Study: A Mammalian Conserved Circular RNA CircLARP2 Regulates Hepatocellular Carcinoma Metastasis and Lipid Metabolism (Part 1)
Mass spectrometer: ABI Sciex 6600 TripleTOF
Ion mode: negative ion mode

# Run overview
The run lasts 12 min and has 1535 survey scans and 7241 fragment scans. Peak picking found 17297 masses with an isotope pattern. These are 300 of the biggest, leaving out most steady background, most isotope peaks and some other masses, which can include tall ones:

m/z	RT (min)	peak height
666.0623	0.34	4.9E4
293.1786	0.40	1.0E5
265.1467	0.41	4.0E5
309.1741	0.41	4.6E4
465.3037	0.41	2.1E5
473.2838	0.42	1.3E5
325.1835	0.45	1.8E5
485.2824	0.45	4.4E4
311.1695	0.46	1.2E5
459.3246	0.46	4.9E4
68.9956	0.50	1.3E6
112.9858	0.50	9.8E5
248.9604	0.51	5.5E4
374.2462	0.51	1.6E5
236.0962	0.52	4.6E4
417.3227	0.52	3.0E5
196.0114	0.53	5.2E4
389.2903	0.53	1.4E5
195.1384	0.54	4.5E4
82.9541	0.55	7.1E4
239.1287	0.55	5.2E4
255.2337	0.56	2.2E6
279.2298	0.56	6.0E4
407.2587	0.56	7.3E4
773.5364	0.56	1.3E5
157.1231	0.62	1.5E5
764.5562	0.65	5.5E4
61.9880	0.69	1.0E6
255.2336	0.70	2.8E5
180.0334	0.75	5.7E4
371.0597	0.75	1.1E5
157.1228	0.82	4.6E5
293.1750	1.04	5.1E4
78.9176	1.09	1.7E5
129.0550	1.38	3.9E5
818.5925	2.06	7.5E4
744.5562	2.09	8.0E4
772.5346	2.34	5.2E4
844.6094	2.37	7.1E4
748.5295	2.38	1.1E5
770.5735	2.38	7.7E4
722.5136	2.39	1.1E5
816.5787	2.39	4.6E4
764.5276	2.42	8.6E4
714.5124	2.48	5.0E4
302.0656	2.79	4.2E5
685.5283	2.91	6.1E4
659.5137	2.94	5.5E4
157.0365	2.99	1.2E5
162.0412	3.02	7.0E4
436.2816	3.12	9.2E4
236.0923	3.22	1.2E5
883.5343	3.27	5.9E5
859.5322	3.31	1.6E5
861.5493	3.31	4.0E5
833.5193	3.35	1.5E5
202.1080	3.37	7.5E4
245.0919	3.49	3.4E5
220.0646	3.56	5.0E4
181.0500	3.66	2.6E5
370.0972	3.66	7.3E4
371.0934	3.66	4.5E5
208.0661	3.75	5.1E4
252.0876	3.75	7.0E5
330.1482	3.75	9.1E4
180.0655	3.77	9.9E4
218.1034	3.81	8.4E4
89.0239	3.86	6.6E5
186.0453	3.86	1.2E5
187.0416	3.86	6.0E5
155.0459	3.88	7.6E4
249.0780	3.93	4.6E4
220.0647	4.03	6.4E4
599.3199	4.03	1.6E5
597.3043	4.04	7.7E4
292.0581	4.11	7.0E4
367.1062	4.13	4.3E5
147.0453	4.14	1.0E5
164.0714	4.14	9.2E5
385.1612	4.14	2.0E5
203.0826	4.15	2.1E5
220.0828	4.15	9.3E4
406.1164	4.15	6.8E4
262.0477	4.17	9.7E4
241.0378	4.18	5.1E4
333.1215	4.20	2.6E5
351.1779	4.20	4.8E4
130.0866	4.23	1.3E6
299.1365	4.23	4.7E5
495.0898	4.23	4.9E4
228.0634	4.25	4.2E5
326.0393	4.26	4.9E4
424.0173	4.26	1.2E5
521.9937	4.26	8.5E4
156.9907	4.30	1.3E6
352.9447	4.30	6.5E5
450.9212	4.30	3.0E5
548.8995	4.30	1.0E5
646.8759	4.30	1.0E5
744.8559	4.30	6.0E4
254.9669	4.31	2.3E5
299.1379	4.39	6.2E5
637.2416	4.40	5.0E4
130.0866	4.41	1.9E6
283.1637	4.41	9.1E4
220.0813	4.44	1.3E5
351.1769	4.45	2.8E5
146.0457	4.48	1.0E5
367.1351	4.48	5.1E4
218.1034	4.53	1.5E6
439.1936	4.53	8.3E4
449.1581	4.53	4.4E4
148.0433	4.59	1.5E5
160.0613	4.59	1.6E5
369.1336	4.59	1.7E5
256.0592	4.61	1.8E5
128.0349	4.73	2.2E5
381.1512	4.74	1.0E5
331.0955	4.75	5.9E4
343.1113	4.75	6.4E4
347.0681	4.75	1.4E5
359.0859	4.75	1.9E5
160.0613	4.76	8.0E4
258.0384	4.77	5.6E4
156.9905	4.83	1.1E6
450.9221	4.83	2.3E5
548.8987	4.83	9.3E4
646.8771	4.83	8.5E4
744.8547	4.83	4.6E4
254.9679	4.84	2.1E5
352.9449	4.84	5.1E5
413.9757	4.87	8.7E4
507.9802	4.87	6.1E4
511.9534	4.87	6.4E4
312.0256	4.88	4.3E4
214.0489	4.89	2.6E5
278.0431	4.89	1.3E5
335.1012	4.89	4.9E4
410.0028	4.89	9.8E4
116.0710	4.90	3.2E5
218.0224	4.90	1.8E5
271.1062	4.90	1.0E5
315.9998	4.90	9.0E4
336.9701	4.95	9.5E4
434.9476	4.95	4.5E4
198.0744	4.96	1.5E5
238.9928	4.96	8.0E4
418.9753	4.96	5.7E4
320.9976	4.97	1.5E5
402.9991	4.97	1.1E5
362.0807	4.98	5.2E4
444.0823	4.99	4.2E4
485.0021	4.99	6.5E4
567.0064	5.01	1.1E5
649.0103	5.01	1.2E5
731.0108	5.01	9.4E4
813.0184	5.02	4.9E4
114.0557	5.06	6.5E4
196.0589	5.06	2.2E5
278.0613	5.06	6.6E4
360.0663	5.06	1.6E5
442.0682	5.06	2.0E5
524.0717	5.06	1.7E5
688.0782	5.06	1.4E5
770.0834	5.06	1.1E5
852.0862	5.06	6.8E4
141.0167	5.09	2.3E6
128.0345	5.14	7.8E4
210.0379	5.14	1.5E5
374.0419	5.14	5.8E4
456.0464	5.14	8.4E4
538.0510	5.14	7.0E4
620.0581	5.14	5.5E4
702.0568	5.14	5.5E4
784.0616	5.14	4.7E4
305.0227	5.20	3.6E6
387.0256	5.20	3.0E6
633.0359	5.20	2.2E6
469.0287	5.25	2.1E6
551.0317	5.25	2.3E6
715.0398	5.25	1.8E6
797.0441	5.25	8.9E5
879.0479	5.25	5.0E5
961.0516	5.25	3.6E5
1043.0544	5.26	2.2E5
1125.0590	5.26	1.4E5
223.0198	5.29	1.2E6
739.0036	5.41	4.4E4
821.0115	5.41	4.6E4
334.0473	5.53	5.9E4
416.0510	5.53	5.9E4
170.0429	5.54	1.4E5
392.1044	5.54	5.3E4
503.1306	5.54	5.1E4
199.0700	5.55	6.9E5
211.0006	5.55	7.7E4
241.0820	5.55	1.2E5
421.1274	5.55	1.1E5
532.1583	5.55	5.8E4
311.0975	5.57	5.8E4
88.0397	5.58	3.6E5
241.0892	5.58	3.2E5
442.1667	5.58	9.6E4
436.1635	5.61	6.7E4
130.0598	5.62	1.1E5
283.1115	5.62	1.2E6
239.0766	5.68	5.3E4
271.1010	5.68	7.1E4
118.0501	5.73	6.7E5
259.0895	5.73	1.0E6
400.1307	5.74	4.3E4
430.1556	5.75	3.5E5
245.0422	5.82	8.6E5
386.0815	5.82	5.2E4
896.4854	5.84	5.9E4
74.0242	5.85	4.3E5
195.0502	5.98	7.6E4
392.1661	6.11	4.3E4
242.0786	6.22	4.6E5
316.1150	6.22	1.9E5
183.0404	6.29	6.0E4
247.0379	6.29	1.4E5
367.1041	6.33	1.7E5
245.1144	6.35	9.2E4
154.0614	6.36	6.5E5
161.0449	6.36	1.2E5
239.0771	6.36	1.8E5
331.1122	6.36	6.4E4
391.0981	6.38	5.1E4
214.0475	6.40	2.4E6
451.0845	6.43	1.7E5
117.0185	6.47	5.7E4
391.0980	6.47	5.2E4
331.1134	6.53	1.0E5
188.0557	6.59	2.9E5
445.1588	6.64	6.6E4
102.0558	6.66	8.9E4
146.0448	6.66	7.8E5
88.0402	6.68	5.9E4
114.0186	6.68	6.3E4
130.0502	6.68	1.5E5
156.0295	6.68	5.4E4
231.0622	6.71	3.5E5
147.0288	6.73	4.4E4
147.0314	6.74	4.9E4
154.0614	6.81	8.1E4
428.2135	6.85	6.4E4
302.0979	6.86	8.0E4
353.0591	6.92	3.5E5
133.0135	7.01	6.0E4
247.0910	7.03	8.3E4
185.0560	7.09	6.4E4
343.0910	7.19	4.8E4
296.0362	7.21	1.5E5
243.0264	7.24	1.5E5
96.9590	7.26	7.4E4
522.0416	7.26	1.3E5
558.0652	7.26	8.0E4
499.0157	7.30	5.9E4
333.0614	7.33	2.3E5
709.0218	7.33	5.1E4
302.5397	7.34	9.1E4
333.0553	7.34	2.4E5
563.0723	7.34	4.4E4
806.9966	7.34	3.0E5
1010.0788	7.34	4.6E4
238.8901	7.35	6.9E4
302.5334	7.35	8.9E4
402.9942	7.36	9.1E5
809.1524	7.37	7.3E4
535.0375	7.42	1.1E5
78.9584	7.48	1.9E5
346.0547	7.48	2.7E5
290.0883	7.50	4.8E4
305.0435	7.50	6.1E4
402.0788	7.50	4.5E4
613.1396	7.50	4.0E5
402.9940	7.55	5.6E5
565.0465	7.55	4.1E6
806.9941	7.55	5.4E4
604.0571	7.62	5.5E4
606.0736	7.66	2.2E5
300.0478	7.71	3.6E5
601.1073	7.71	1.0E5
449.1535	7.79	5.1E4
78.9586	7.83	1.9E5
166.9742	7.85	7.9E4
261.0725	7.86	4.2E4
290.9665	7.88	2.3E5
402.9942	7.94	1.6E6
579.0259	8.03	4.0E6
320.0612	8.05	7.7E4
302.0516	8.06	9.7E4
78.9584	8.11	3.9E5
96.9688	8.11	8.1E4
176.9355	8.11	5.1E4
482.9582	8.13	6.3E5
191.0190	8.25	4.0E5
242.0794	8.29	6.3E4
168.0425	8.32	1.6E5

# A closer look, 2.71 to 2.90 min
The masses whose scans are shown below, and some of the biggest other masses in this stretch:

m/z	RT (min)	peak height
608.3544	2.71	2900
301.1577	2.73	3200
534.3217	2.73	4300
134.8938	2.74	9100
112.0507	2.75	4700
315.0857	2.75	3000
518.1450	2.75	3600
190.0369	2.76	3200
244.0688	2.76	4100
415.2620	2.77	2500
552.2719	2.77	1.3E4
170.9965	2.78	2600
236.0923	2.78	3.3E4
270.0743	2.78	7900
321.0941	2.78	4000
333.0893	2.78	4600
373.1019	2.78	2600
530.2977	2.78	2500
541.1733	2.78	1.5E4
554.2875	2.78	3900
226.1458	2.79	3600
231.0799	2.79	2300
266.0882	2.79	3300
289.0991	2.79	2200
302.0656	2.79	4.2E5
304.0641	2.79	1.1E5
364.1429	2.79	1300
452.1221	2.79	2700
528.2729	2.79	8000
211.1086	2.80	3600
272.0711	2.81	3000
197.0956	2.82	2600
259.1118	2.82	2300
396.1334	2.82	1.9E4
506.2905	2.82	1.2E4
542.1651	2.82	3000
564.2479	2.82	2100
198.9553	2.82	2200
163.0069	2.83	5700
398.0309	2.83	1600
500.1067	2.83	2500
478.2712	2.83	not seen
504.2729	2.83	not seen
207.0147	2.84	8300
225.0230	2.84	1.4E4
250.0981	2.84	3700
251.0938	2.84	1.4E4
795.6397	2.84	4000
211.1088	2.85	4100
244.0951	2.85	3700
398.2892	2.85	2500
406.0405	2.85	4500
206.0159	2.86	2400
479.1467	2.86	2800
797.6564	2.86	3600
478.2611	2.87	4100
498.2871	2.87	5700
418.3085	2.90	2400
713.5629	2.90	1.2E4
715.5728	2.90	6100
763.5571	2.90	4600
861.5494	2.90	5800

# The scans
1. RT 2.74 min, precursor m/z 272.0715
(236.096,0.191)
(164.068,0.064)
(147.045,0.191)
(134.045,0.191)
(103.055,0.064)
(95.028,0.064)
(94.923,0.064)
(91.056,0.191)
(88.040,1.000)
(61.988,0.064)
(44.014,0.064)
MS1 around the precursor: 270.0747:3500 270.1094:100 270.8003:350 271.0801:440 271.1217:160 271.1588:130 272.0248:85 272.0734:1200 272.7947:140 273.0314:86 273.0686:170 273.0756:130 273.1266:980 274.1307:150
Candidate ion formulas, none certain: C10H14N3O4S- 0.89. If right, neutral C10H15N3O4S, [M-H]-. If C10H14N3O4S-: fragments: 164.068 C4H10N3O4-, 147.045 C9H7O2-, 134.045 C4H8NO4-, 103.055 C8H7-, 91.056 C7H7-, 88.040 C3H6NO2-, 44.014 CH2NO-.

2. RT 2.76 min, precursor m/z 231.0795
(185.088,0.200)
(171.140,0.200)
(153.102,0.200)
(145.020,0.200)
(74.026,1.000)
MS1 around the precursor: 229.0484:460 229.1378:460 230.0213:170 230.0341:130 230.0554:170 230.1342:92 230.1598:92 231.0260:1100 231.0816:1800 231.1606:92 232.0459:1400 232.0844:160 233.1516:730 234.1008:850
Ion C9H15N2O3S-, likely [M-H]- of C9H16N2O3S; structure open. A better scan would help confirm this. (p = 0.86).
Ranked candidates for C9H16N2O3S [M-H]-:
CCCC1NC(C(=O)NCC(=O)O)CS1 (in silico): 0.07
CC(C)C1NC(C(=O)NCC(=O)O)CS1 (in silico): 0.04
CC1NC(C(=O)NCC(=O)O)C(C)(C)S1 (in silico): 0.03
not listed: 0.86
Fragment ions:
74.026 C2H4NO2-
153.102 C8H13N2O-

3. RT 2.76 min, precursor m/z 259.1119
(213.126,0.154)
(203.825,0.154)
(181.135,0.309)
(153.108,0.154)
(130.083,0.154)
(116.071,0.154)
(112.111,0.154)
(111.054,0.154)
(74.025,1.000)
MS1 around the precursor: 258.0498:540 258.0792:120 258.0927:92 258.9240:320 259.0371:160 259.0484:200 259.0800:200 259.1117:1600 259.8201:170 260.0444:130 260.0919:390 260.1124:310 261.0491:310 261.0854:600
Candidate ion formulas, none certain: C11H19N2O3S- 0.13. By mass alone: 116.071 C5H10NO2-, 74.025 C2H4NO2-. Often a marker: 74.025 (glycinate); isomers are possible.

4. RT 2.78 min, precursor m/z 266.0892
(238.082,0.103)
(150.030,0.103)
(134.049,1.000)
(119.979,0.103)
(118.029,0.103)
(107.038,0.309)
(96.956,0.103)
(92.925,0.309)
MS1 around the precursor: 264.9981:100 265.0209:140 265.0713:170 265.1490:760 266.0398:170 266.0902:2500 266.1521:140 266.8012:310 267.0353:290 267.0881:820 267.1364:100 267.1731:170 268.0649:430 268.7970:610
[M-H]- of C10H13N5O4, probably Adenosine, Nc1ncnc2c1ncn2C1OC(CO)C(O)C1O. (p = 0.73).
Ranked candidates for C10H13N5O4 [M-H]-:
Adenosine, Nc1ncnc2c1ncn2C1OC(CO)C(O)C1O: 0.73
not listed: 0.27
Fragment ions:
118.029 C7H4NO-
150.030 C6H4N3O2-

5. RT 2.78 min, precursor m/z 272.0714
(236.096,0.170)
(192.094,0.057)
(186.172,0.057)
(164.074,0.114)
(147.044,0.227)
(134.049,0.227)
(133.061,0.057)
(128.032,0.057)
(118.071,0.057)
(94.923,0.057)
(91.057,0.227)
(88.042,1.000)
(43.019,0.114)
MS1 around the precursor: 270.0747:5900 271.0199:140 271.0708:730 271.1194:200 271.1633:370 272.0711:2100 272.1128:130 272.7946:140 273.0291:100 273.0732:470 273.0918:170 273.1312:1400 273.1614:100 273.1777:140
Tentative composition C12H15ClNO4-. This ion alone may not settle the call. (p = 0.65).
Fragment ions:
43.019 C2H3O-
88.042 C3H6NO2-

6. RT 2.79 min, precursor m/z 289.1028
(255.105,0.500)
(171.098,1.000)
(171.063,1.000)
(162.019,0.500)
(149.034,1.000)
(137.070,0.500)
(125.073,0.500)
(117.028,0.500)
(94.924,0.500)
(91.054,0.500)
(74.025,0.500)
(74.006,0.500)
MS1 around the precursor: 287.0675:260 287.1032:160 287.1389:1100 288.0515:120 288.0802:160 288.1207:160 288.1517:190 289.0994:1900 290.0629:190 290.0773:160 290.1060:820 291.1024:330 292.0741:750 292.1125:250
Tentative composition C15H17N2O2S-. A better scan would help confirm this. Much of the strong signal is not assigned to this ion.

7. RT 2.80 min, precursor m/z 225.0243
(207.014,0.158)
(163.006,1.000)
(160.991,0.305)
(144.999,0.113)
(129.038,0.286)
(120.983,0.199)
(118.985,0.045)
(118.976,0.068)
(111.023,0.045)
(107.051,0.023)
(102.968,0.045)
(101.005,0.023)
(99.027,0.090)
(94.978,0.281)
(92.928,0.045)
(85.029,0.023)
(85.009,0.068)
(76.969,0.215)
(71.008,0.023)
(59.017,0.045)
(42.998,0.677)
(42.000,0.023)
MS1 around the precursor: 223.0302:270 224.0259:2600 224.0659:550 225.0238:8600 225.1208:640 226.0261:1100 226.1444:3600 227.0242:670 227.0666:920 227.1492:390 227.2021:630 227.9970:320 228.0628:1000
Tentative composition C5H6N4NaO5-. This ion alone may not settle the call. Much of the strong signal is not assigned to this ion.

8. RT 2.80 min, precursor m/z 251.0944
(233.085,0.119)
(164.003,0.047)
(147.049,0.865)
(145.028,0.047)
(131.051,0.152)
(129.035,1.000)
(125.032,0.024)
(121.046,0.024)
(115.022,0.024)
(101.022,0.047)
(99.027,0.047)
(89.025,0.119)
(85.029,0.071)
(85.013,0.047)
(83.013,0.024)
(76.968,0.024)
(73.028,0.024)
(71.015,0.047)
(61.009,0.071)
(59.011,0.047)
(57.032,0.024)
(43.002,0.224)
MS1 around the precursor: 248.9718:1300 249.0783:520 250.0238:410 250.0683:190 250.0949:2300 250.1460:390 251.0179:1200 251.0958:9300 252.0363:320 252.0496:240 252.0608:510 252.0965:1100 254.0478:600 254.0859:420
Candidate ion formulas, none certain: C10H19O5S- 0.15. Mass differences fit H2O to 233.085.

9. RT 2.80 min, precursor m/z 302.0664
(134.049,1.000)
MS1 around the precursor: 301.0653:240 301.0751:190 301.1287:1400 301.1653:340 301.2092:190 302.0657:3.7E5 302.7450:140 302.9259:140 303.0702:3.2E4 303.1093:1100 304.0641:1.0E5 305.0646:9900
Elutes with scan 4, and together they fit one molecule, C10H13N5O4, as [M-H]- there and [M+Cl]- here. [M+Cl]- of C10H13N5O4, probably Adenosine, Nc1ncnc2c1ncn2C1OC(CO)C(O)C1O. (p = 0.82).
Ranked candidates for C10H13N5O4 [M+Cl]-:
Adenosine, Nc1ncnc2c1ncn2C1OC(CO)C(O)C1O: 0.82
not listed: 0.18
Fragment ions:
134.049 C4H9ClN3-

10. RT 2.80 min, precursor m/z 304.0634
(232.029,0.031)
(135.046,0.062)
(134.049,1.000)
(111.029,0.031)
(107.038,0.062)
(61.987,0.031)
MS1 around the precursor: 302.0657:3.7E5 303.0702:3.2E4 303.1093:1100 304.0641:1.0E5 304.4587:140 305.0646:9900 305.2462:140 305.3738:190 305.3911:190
[M+Cl]- of C10H13N5O4, probably Adenosine, Nc1ncnc2c1ncn2C1OC(CO)C(O)C1O. What was isolated is the M+2 isotope of that ion. (p = 0.74)

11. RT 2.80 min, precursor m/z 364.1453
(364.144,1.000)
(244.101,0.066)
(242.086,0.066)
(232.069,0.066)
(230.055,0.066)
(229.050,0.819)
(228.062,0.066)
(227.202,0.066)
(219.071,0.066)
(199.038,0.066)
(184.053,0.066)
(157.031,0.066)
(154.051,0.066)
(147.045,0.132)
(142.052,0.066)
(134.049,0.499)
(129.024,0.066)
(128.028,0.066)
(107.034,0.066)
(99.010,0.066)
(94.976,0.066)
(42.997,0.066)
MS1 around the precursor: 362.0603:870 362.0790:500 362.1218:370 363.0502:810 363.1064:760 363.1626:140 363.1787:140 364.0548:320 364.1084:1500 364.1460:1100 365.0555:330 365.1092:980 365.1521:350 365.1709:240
By mass alone: 154.051 C7H8NO3-, 107.034 C3H7O4-, 99.010 C4H3O3-. The spectrum may be mixed.

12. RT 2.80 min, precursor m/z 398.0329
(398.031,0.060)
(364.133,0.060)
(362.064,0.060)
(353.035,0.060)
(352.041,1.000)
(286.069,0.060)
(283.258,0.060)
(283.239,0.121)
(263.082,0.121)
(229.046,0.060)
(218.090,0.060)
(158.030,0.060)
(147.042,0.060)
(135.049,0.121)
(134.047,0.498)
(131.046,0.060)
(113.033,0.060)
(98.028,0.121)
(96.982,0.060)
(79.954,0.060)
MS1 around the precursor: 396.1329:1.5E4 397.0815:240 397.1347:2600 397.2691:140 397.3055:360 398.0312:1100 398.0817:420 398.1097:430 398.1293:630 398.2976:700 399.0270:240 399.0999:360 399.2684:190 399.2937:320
No confident match or formula. The spectrum may be mixed.

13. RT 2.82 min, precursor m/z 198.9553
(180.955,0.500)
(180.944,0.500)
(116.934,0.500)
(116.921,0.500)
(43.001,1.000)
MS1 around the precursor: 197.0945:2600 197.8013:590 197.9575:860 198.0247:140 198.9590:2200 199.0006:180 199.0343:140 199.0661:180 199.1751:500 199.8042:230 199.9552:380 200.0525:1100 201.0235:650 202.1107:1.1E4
Likely inorganic or metal-containing ion. (p = 0.65)

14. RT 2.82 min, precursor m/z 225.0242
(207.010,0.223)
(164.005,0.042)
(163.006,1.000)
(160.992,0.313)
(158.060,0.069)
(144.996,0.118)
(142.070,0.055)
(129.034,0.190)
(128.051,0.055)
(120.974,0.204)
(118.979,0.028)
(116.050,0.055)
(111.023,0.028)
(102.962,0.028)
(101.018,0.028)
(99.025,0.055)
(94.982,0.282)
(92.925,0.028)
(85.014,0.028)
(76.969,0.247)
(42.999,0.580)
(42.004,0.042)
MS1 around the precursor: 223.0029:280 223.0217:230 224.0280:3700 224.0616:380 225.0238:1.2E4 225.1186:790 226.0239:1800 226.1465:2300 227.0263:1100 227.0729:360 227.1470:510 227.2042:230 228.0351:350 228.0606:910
Tentative composition C5H6N4NaO5-. This ion alone may not settle the call. Much of the strong signal is not assigned to this ion.

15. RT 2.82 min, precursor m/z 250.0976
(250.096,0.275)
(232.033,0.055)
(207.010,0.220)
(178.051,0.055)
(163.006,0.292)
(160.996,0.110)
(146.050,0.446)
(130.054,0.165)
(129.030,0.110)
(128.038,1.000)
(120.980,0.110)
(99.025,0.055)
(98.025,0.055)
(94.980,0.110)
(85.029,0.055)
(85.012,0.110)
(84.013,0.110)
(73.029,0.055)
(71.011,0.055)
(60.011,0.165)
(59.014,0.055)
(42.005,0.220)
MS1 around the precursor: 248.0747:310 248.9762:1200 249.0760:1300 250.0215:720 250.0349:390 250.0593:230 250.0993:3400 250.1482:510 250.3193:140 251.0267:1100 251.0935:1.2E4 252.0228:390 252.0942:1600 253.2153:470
By mass alone: 98.025 C4H4NO2-, 73.029 C3H5O2-, 59.014 C2H3O2-.

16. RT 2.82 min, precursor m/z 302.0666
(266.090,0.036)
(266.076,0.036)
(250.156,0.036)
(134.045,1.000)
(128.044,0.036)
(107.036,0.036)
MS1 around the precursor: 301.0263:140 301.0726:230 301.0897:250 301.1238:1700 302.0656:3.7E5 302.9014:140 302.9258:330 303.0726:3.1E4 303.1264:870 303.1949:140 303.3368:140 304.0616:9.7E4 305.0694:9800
Appears at about the same time as scan 4, and the two masses fit one molecule, C10H13N5O4, as [M-H]- there and [M+Cl]- here. [M+Cl]- of C10H13N5O4; probably Adenosine, Nc1ncnc2c1ncn2C1OC(CO)C(O)C1O or a near isomer. (p = 0.76).
Ranked candidates for C10H13N5O4 [M+Cl]-:
Adenosine, Nc1ncnc2c1ncn2C1OC(CO)C(O)C1O: 0.30
not listed: 0.70
Fragment ions:
134.045 C4H8NO4-

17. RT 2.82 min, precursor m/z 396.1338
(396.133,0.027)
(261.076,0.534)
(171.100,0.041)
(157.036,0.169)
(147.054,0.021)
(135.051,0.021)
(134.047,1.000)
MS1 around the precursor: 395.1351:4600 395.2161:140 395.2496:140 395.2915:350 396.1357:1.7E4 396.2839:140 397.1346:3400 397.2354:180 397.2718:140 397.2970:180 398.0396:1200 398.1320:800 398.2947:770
No annotation.

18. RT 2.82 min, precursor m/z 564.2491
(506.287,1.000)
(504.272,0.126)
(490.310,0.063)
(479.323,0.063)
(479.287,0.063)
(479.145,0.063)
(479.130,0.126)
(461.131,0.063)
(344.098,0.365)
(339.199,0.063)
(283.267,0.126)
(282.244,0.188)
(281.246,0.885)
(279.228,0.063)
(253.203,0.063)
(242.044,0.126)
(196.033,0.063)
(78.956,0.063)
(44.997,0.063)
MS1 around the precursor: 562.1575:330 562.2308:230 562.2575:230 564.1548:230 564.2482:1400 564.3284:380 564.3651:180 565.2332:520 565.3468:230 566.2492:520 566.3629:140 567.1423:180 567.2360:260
Tentative composition C26H44ClNO8P-. This ion alone may not settle the call.

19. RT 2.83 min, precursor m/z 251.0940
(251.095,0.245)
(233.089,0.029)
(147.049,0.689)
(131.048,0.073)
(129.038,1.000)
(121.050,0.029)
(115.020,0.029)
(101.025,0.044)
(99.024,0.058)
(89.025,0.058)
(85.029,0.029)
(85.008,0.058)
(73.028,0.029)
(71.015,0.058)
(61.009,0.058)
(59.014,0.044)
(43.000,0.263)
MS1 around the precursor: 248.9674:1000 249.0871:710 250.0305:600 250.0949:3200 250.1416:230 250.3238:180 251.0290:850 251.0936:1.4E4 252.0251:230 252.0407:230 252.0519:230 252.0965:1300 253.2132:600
Candidate ion formulas, none certain: C10H19O5S- 0.30.

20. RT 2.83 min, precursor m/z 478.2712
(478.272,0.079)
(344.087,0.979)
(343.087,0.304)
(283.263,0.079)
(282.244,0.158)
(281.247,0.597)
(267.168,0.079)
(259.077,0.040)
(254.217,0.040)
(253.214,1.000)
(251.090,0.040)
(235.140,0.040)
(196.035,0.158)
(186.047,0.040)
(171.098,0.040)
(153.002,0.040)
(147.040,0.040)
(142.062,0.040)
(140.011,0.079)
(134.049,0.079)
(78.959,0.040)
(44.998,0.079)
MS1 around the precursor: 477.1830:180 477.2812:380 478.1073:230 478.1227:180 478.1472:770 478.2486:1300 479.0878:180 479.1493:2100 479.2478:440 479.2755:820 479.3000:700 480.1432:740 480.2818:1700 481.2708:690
Tentative composition C26H41NO5P-. This ion alone may not settle the call. Much of the strong signal is not assigned to this ion.

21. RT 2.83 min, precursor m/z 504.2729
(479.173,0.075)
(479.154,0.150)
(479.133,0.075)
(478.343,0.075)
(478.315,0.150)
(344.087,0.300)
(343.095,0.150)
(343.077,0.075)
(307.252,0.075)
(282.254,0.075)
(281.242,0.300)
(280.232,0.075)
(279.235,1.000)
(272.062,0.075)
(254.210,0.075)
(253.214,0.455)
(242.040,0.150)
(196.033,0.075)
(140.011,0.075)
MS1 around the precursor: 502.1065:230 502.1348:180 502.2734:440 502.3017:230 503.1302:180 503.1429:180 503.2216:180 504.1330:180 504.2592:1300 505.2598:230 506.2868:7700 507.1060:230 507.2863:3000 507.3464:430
Tentative composition C24H43NO8P-. A better scan would help confirm this.

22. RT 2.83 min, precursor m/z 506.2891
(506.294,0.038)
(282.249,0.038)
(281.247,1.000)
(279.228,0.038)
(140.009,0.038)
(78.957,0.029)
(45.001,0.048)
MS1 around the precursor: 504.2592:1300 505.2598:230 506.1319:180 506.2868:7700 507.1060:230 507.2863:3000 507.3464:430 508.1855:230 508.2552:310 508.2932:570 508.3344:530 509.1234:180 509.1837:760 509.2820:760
Ion C24H45NO8P-, likely [M-H]- of C24H46NO8P; structure open. (p = 0.98).
Ranked candidates for C24H46NO8P [M-H]-:
CCCCCCCCC=CCCCCCCCC(=O)OCC(COP(=O)(O)OCCN)OC=O (in silico): 0.15
CCCCCCCCC=CCCCCCCCC(=O)OC(COC=O)COP(=O)(O)OCCN (in silico): 0.08
not listed: 0.77
Fragment ions:
281.247 C18H33O2-
506.294 precursor

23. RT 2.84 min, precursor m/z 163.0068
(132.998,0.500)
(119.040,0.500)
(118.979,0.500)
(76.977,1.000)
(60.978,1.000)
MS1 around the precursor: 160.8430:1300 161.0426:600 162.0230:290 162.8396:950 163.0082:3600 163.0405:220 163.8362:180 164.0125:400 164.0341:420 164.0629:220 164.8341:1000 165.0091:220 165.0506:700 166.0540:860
Likely inorganic or metal-containing ion. (p = 0.65)

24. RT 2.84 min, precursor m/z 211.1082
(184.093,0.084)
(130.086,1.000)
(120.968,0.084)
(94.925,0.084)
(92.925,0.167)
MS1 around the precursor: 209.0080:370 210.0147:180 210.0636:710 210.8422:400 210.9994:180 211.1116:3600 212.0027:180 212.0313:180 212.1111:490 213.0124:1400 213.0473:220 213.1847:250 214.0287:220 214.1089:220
Candidate ion formulas, none certain: C10H15N2O3- 0.23.

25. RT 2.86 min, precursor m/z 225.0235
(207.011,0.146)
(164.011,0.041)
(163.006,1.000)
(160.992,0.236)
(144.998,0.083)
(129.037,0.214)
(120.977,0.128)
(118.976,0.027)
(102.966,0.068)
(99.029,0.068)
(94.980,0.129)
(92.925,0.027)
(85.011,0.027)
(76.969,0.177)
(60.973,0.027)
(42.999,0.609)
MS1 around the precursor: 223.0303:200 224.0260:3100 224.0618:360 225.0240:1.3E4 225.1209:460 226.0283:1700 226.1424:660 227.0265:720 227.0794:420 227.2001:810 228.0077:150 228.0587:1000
Tentative composition C5H6N4NaO5-. This ion alone may not settle the call. Much of the strong signal is not assigned to this ion.

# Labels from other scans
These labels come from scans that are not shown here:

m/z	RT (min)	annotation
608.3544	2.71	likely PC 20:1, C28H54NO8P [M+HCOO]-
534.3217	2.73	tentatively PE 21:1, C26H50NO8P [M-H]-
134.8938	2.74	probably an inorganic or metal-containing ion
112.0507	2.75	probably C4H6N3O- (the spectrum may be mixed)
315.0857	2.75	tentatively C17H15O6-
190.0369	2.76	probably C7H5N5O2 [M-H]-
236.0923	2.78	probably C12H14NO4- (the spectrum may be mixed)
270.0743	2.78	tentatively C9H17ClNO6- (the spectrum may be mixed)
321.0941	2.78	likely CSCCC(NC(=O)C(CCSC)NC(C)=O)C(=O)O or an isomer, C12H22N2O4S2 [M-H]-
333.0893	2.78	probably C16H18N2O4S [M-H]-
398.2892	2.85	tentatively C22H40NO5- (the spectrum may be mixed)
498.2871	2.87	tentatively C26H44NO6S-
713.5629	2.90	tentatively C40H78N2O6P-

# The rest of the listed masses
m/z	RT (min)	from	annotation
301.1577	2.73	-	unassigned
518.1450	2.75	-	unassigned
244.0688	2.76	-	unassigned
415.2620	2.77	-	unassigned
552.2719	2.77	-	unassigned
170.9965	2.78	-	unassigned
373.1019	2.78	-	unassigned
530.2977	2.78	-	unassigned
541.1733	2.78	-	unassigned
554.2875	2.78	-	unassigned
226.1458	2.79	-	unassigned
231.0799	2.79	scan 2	probably C9H16N2O3S [M-H]-
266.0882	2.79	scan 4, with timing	probably [M-H]- of the molecule that gives 302.0656 (likely Adenosine)
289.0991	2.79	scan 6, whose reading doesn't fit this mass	unassigned
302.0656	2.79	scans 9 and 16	likely Adenosine, C10H13N5O4 [M+Cl]-
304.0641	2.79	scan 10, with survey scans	probably an isotope peak of 302.0656
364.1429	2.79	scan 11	unassigned
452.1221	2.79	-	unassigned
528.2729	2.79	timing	probably [M+Na-2H]- of the molecule that gives 506.2905 (C24H46NO8P)
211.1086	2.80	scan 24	unassigned
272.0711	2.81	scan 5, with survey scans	probably an isotope peak of 270.0743, and not the ion that its scan alone suggests
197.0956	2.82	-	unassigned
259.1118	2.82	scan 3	unassigned
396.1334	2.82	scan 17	unassigned
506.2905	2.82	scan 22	probably C24H46NO8P [M-H]-
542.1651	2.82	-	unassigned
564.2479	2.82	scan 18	tentatively C26H44ClNO8P-
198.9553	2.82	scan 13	probably an inorganic or metal-containing ion
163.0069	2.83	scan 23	probably an inorganic or metal-containing ion
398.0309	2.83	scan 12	unassigned
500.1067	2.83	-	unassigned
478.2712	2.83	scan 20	tentatively C26H41NO5P- (the spectrum may be mixed) (not in the survey scan, so doubtful)
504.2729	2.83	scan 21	tentatively C24H43NO8P- (not in the survey scan, so doubtful)
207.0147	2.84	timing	probably an in-source fragment of the molecule that gives 225.0230 (tentatively C5H6N4NaO5-)
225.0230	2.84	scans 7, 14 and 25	tentatively C5H6N4NaO5- (the spectrum may be mixed)
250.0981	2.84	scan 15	unassigned
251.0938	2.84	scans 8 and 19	unassigned
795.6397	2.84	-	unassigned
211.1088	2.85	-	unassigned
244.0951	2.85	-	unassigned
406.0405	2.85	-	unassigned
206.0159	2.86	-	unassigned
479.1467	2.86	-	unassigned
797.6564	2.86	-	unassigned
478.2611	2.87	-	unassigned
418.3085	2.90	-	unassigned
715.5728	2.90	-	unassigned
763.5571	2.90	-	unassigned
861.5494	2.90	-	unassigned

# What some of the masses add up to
- At 2.79 min, 2 masses probably come from one molecule, likely Adenosine (C10H13N5O4): 302.0656 [M+Cl]- and 266.0882 [M-H]-.
- At 2.82 min, 2 masses probably come from one molecule, C24H46NO8P: 506.2905 [M-H]- and 528.2729 [M+Na-2H]-.